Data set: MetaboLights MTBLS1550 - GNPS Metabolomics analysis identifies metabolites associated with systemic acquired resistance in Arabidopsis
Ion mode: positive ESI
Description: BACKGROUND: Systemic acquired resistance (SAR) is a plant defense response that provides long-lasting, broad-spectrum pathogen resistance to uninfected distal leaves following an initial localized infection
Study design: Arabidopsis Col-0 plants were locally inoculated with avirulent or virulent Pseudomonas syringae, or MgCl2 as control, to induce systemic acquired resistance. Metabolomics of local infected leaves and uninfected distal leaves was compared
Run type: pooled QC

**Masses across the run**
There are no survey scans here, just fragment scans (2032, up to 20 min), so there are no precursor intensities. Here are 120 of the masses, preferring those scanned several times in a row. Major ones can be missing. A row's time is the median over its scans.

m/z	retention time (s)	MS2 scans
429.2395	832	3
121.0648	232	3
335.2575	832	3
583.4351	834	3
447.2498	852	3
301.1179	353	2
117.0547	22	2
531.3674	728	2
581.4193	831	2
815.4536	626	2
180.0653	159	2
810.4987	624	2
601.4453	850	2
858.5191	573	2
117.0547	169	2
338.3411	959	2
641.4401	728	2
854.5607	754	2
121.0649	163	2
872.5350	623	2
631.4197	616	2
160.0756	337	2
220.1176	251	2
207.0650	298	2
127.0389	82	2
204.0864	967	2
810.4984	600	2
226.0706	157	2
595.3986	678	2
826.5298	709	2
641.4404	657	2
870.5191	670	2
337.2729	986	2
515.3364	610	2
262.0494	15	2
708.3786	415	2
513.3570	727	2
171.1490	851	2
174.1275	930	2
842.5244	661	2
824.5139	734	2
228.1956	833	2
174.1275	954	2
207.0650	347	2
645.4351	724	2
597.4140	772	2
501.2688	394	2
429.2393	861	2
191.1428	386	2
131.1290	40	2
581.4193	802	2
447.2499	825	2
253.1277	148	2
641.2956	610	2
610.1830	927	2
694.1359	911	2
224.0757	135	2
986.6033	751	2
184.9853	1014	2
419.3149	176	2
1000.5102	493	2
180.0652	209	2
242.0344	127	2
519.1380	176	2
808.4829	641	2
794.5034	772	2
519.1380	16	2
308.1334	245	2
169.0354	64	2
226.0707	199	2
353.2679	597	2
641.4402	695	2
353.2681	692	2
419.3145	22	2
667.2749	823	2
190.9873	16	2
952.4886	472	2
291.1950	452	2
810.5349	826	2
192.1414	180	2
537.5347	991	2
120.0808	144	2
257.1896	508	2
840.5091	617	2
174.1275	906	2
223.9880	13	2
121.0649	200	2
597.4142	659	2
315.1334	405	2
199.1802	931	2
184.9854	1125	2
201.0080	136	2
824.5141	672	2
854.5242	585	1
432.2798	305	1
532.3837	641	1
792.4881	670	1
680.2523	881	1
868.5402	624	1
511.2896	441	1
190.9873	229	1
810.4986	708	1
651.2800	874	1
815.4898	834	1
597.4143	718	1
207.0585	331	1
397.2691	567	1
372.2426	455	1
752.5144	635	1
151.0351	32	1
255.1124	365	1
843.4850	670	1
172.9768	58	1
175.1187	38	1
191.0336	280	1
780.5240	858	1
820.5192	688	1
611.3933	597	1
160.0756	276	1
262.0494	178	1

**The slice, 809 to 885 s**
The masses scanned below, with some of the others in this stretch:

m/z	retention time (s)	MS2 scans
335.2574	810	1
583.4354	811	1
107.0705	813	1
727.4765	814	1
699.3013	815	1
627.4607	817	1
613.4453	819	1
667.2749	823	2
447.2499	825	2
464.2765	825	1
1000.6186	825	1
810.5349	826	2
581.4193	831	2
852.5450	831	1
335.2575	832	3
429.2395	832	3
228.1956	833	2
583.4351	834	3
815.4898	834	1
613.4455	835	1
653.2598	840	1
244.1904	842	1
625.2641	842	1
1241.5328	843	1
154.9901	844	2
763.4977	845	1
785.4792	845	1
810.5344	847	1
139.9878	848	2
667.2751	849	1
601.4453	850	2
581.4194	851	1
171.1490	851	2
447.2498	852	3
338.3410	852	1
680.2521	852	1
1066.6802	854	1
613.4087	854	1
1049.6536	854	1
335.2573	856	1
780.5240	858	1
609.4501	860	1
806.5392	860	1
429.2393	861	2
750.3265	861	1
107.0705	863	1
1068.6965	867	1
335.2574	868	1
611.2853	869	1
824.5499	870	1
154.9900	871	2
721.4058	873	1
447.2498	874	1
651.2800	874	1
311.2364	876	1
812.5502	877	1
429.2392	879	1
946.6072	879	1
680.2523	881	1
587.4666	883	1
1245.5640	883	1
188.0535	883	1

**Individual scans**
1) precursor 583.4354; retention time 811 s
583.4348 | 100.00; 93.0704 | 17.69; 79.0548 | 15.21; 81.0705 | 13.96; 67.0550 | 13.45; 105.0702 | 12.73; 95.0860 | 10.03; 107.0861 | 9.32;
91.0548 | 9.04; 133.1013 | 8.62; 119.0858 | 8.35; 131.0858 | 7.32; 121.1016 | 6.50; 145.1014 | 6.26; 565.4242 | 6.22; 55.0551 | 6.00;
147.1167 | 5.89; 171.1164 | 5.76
Best ion formula, uncertain: C37H59O5+. Confidence 0.81.
Annotated peaks:
583.4348 C37H59O5+ precursor
171.1164 C13H15+
147.1167 C11H15+
145.1014 C11H13+
133.1013 C10H13+
131.0858 C10H11+
121.1016 C9H13+
119.0858 C9H11+
107.0861 C8H11+
105.0702 C8H9+
95.0860 C7H11+
93.0704 C7H9+
91.0548 C7H7+
81.0705 C6H9+
79.0548 C6H7+
67.0550 C5H7+
55.0551 C4H7+

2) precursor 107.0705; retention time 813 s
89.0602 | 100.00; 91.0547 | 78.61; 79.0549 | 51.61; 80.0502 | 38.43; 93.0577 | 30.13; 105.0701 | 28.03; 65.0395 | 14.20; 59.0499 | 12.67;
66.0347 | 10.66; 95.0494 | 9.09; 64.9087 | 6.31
[M+H]+ of C4H10O3, probably Diethylene glycol, OCCOCCO.

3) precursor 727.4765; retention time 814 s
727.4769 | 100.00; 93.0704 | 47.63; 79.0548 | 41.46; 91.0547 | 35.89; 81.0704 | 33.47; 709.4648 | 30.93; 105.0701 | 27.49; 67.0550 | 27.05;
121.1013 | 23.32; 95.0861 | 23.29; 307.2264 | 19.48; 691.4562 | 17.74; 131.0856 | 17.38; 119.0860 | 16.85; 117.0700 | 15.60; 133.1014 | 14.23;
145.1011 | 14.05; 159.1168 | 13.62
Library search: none. Tentative formulas, best first: C43H67O9+ 0.73; C41H68NaO9+ 0.23. If right, neutral C43H66O9, [M+H]+. If C43H67O9+: assigned product ions: 691.4562 C43H63O7+, 307.2264 C19H31O3+, 159.1168 C12H15+, 145.1011 C11H13+, 133.1014 C10H13+, 131.0856 C10H11+, 121.1013 C9H13+, 119.0860 C9H11+, 117.0700 C9H9+, 105.0701 C8H9+, 95.0861 C7H11+, 93.0704 C7H9+, 91.0547 C7H7+, 81.0704 C6H9+, 79.0548 C6H7+, 67.0550 C5H7+. Mass differences fit 2 H2O to 691.4562.

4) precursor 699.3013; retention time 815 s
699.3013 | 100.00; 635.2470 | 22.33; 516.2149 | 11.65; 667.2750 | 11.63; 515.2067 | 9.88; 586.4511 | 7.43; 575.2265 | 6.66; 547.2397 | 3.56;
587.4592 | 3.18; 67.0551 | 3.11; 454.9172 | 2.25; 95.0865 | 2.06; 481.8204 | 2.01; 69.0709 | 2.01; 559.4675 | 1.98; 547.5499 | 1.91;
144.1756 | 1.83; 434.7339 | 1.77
Best ion formula, uncertain: C38H43N4O9+.

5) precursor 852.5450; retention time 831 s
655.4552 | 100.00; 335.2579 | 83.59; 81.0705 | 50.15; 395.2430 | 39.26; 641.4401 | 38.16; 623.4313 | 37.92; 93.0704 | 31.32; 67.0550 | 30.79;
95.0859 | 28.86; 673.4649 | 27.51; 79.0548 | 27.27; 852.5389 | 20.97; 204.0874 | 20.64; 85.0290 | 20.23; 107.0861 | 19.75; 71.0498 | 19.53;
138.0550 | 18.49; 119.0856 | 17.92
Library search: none. No confident formula. Low-mass fragments fit 138.0550 C7H8NO2+, 119.0856 C9H11+, 107.0861 C8H11+, 95.0859 C7H11+, 93.0704 C7H9+, 85.0290 C4H5O2+, 81.0705 C6H9+, 79.0548 C6H7+, 71.0498 C4H7O+.

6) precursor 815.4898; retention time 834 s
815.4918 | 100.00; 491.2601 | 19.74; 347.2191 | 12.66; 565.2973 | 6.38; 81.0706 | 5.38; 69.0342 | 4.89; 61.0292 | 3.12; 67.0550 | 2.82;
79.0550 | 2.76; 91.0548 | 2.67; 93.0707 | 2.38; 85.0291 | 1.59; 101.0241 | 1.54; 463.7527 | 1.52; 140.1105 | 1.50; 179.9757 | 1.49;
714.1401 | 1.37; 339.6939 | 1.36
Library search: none. No confident formula. Low-mass fragments fit 101.0241 C4H5O3+, 91.0548 C7H7+, 85.0291 C4H5O2+, 81.0706 C6H9+.

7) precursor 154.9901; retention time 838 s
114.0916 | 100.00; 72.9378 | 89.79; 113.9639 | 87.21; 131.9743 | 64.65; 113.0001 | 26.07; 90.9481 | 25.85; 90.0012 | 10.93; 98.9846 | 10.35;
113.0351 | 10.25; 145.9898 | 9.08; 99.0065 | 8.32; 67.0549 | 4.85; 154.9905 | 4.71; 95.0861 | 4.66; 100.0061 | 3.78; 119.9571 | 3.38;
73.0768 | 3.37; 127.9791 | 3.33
Reads as iron adduct ion (FeC4H7N2O+). Confidence 0.96.

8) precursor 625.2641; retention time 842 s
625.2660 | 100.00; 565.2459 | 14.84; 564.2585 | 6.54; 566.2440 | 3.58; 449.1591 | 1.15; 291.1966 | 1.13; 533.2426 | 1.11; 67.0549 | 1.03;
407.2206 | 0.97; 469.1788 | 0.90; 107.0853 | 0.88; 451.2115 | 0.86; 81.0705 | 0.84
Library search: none. No confident formula. Mass differences fit C2H4O2 to 565.2459. Low-mass fragments fit 107.0853 C8H11+, 81.0705 C6H9+, 67.0549 C5H7+.

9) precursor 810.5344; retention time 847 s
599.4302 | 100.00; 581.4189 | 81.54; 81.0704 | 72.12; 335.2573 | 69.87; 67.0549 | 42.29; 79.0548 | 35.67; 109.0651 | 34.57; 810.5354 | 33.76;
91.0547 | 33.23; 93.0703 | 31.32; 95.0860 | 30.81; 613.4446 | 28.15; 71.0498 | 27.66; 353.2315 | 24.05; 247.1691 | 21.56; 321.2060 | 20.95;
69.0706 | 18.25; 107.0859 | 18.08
Best ion formula, uncertain: C44H76NO12+. Confidence 0.59.
Annotated peaks:
810.5354 C44H76NO12+ precursor
599.4302 C37H59O6+
321.2060 C19H29O4+
247.1691 C16H23O2+
109.0651 C7H9O+
107.0859 C8H11+
95.0860 C7H11+
93.0703 C7H9+
91.0547 C7H7+
81.0704 C6H9+
79.0548 C6H7+
71.0498 C4H7O+
69.0706 C5H9+
67.0549 C5H7+

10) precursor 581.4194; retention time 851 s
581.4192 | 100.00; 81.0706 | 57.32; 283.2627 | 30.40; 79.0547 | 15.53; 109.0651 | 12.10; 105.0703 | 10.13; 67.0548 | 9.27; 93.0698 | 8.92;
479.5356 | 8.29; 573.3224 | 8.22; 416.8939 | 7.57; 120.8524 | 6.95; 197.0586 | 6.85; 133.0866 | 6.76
Best ion formula, uncertain: C37H57O5+. Confidence 0.55.
Annotated peaks:
581.4192 C37H57O5+ precursor
109.0651 C7H9O+
105.0703 C8H9+
93.0698 C7H9+
81.0706 C6H9+
79.0547 C6H7+
67.0548 C5H7+

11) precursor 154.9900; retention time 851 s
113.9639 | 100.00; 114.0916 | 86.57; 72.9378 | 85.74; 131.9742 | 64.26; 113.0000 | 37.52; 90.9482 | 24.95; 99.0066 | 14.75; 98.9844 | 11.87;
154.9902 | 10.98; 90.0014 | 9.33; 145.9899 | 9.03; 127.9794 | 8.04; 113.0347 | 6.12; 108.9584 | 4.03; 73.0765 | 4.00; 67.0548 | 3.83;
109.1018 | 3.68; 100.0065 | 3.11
Reads as iron adduct ion (FeC4H7N2O+). Confidence 0.96.

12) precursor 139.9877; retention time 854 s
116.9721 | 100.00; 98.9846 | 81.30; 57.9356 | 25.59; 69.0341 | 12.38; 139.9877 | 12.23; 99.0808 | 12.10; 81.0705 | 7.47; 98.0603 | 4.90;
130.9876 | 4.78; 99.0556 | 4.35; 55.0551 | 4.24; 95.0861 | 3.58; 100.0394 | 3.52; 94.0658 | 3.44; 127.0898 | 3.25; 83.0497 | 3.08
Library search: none. No confident formula.

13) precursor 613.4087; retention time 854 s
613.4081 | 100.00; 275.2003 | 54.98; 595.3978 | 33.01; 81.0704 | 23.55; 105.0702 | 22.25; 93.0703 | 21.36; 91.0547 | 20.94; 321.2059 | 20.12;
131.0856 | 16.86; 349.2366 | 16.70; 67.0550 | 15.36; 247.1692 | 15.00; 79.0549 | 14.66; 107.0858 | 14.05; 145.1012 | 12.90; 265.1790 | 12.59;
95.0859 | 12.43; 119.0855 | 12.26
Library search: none. Tentative formulas, best first: C35H58NaO7+ 0.10. Low-mass fragments fit 145.1012 C11H13+, 131.0856 C10H11+, 119.0855 C9H11+, 107.0858 C8H11+, 105.0702 C8H9+, 95.0859 C7H11+, 93.0703 C7H9+, 91.0547 C7H7+, 81.0704 C6H9+, 79.0549 C6H7+. Often a marker: 91.0547 (benzyl or tropylium); isomers are possible.

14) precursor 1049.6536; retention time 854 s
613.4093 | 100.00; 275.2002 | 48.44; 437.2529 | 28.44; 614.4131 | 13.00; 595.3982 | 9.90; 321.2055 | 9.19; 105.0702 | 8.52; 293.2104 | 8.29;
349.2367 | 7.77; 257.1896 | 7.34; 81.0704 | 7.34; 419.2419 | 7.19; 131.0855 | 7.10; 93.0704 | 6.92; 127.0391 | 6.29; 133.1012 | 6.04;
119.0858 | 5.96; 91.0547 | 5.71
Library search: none. No confident formula. Low-mass fragments fit 133.1012 C10H13+, 131.0855 C10H11+, 127.0391 C6H7O3+, 119.0858 C9H11+, 105.0702 C8H9+, 93.0704 C7H9+, 91.0547 C7H7+, 81.0704 C6H9+.

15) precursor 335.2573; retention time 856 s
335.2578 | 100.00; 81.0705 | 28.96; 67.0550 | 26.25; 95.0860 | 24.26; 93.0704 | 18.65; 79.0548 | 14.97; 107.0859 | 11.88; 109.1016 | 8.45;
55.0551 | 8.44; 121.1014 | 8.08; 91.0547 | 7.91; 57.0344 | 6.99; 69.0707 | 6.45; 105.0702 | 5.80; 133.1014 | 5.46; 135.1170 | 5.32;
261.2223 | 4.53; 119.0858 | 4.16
A weak lead: MG 18:3, C21H36O4, [M+H-H2O]+. Confidence 0.51.
Annotated peaks:
335.2578 C21H35O3+ precursor
261.2223 C18H29O+ (loss of C3H6O2)
135.1170 C10H15+
133.1014 C10H13+
121.1014 C9H13+
119.0858 C9H11+
109.1016 C8H13+
107.0859 C8H11+
105.0702 C8H9+
95.0860 C7H11+
93.0704 C7H9+
91.0547 C7H7+
81.0705 C6H9+
79.0548 C6H7+
69.0707 C5H9+
67.0550 C5H7+
57.0344 C3H5O+
55.0551 C4H7+

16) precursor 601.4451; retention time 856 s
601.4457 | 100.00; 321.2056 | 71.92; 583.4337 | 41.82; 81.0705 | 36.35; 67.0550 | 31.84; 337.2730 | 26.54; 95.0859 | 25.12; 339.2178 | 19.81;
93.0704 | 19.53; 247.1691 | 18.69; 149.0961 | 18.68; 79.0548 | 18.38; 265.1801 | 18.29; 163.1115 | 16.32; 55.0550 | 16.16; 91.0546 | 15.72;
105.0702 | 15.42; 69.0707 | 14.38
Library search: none. No confident formula. Low-mass fragments fit 149.0961 C10H13O+, 105.0702 C8H9+, 95.0859 C7H11+, 93.0704 C7H9+, 91.0546 C7H7+, 81.0705 C6H9+, 79.0548 C6H7+. Often a marker: 91.0546 (benzyl or tropylium); isomers are possible.

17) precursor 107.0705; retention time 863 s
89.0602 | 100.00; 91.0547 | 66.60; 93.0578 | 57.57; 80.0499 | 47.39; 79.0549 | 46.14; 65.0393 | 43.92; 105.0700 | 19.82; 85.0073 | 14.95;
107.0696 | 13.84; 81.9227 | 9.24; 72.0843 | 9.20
[M+H]+ of C4H10O3, probably Diethylene glycol, OCCOCCO.

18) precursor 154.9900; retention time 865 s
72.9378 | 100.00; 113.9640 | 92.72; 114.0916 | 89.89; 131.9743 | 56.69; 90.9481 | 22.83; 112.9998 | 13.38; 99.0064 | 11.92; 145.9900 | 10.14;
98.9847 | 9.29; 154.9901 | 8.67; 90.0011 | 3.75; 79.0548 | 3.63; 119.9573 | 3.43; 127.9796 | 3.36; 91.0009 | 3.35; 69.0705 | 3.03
Reads as iron adduct ion (FeC4H7N2O+). Confidence 0.96.

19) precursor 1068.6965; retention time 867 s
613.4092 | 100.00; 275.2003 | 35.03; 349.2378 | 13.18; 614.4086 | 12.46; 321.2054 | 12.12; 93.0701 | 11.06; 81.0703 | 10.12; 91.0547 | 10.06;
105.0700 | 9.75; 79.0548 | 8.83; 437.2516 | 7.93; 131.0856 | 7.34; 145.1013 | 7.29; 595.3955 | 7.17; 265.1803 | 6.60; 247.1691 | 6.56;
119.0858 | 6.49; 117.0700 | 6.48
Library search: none. No confident formula. Low-mass fragments fit 145.1013 C11H13+, 131.0856 C10H11+, 119.0858 C9H11+, 117.0700 C9H9+, 105.0700 C8H9+, 93.0701 C7H9+, 91.0547 C7H7+, 81.0703 C6H9+, 79.0548 C6H7+.

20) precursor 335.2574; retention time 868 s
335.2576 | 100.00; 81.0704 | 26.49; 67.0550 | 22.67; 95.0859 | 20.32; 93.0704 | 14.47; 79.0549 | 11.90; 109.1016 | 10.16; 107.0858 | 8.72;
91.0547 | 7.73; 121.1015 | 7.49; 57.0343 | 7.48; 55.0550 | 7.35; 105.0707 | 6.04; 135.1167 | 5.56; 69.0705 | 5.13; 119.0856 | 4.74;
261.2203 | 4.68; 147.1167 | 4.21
A weak lead: MG 18:3, C21H36O4, [M+H-H2O]+. Confidence 0.51.
Annotated peaks:
335.2576 C21H35O3+ precursor
147.1167 C11H15+
135.1167 C10H15+
121.1015 C9H13+
119.0856 C9H11+
109.1016 C8H13+
107.0858 C8H11+
105.0707 C8H9+
95.0859 C7H11+
93.0704 C7H9+
91.0547 C7H7+
81.0704 C6H9+
79.0549 C6H7+
69.0705 C5H9+
67.0550 C5H7+
57.0343 C3H5O+
55.0550 C4H7+

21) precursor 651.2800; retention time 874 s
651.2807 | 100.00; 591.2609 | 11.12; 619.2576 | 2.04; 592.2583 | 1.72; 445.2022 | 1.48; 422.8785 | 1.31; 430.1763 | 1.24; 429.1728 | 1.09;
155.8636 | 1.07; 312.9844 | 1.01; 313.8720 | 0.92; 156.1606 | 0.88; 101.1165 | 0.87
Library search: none. No confident formula. Mass differences fit CH4O to 619.2576, C2H4O2 to 591.2609.

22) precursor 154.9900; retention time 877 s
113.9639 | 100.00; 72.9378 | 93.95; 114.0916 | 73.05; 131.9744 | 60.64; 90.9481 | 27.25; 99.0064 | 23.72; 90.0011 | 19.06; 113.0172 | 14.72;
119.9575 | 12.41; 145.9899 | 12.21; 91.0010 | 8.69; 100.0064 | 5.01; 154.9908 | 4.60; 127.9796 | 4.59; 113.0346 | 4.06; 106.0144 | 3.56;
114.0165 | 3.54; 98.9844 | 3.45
Reads as iron adduct ion (FeC4H7N2O+). Confidence 0.91.

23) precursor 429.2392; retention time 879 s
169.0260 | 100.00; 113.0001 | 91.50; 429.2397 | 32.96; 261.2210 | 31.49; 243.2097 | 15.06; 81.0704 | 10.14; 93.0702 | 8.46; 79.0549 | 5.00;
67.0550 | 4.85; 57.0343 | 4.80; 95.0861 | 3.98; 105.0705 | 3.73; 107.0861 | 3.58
Best ion formula, uncertain: C22H38O6P+. Another ion of the same compound would help confirm this. Confidence 0.50.
Annotated peaks:
429.2397 C22H38O6P+ precursor
261.2210 C18H29O+
169.0260 C4H10O5P+
113.0001 CH6O4P+
93.0702 C7H9+
81.0704 C6H9+
79.0549 C6H7+
67.0550 C5H7+
57.0343 C3H5O+

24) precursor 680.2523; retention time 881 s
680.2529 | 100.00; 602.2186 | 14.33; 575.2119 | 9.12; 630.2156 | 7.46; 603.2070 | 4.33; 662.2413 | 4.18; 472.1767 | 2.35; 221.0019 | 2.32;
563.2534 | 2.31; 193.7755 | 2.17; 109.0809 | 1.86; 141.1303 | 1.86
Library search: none. Tentative formulas, best first: C33H40F2NO12+ 0.61; C30H43NNaO15+ 0.39. If right, neutral C33H39F2NO12, [M+H]+. If C33H40F2NO12+: peaks explained: 662.2413 C33H38F2NO11+, 630.2156 C32H34F2NO10+, 603.2070 C31H33F2O10+, 472.1767 C25H27FNO7+.

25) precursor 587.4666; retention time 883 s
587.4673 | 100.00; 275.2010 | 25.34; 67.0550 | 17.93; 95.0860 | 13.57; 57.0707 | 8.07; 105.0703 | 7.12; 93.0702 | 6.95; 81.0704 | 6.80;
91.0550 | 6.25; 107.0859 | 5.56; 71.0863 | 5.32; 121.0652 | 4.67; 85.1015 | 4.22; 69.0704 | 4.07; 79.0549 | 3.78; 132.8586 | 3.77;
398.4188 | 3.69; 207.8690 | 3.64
Best ion formula, uncertain: C37H63O5+. Confidence 0.87.
Annotated peaks:
587.4673 C37H63O5+ precursor
275.2010 C18H27O2+
121.0652 C8H9O+
107.0859 C8H11+
105.0703 C8H9+
95.0860 C7H11+
93.0702 C7H9+
91.0550 C7H7+
85.1015 C6H13+
81.0704 C6H9+
79.0549 C6H7+
71.0863 C5H11+
69.0704 C5H9+
67.0550 C5H7+
57.0707 C4H9+

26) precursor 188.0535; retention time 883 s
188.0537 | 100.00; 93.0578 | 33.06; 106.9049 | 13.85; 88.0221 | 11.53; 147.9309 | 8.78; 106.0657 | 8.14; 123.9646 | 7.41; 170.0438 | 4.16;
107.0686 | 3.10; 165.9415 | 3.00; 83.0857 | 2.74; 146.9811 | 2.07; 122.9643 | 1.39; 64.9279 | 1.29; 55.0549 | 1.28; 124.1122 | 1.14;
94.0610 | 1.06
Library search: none. No confident formula. Mass differences fit H2O to 170.0438.

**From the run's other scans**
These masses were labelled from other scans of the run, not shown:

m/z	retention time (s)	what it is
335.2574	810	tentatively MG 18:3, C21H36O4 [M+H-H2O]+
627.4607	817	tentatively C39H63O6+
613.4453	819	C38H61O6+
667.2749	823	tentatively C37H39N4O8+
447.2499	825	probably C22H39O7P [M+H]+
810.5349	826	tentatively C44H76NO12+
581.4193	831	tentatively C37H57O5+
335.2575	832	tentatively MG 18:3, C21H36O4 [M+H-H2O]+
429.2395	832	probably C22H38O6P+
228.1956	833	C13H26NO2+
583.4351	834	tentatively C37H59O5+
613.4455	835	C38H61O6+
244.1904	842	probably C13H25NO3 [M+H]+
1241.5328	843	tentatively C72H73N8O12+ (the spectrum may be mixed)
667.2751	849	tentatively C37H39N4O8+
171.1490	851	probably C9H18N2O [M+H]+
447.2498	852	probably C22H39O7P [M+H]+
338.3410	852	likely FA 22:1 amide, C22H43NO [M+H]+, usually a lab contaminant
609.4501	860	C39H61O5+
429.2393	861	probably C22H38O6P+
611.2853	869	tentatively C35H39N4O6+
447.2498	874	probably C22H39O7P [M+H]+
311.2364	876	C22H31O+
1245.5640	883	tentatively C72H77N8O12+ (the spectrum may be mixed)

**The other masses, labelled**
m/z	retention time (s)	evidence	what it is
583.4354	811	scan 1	tentatively C37H59O5+
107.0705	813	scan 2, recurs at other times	likely Diethylene glycol, C4H10O3 [M+H]+, usually a lab contaminant (perhaps background, or a peak's tail)
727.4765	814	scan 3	unassigned
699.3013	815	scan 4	tentatively C38H43N4O9+
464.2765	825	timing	probably [M+NH4]+ of the molecule that gives 447.2499 (C22H39O7P)
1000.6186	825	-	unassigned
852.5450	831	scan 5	unassigned
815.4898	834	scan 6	unassigned
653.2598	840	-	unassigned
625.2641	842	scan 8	unassigned
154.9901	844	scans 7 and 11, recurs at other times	probably an iron adduct ion (perhaps background, or a peak's tail)
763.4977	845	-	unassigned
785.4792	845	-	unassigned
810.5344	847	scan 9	tentatively C44H76NO12+
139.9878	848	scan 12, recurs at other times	unassigned (perhaps background, or a peak's tail)
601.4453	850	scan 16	unassigned
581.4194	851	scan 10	tentatively C37H57O5+
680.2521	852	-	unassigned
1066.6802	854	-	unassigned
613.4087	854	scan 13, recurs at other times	unassigned (perhaps background, or a peak's tail)
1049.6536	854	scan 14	unassigned
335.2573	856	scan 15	tentatively MG 18:3, C21H36O4 [M+H-H2O]+
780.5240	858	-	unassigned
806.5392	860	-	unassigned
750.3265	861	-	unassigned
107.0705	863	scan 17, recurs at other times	likely Diethylene glycol, C4H10O3 [M+H]+, usually a lab contaminant (perhaps background, or a peak's tail)
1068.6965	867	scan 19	unassigned
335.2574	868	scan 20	tentatively MG 18:3, C21H36O4 [M+H-H2O]+
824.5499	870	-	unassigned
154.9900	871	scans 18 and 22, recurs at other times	probably an iron adduct ion (perhaps background, or a peak's tail)
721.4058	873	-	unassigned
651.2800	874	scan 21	unassigned
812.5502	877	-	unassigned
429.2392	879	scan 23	tentatively C22H38O6P+
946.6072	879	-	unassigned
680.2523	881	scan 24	unassigned
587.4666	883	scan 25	tentatively C37H63O5+
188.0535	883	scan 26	unassigned

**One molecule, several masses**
- At 825 s, 2 masses probably come from one molecule, C22H39O7P: 447.2499 [M+H]+ and 464.2765 [M+NH4]+.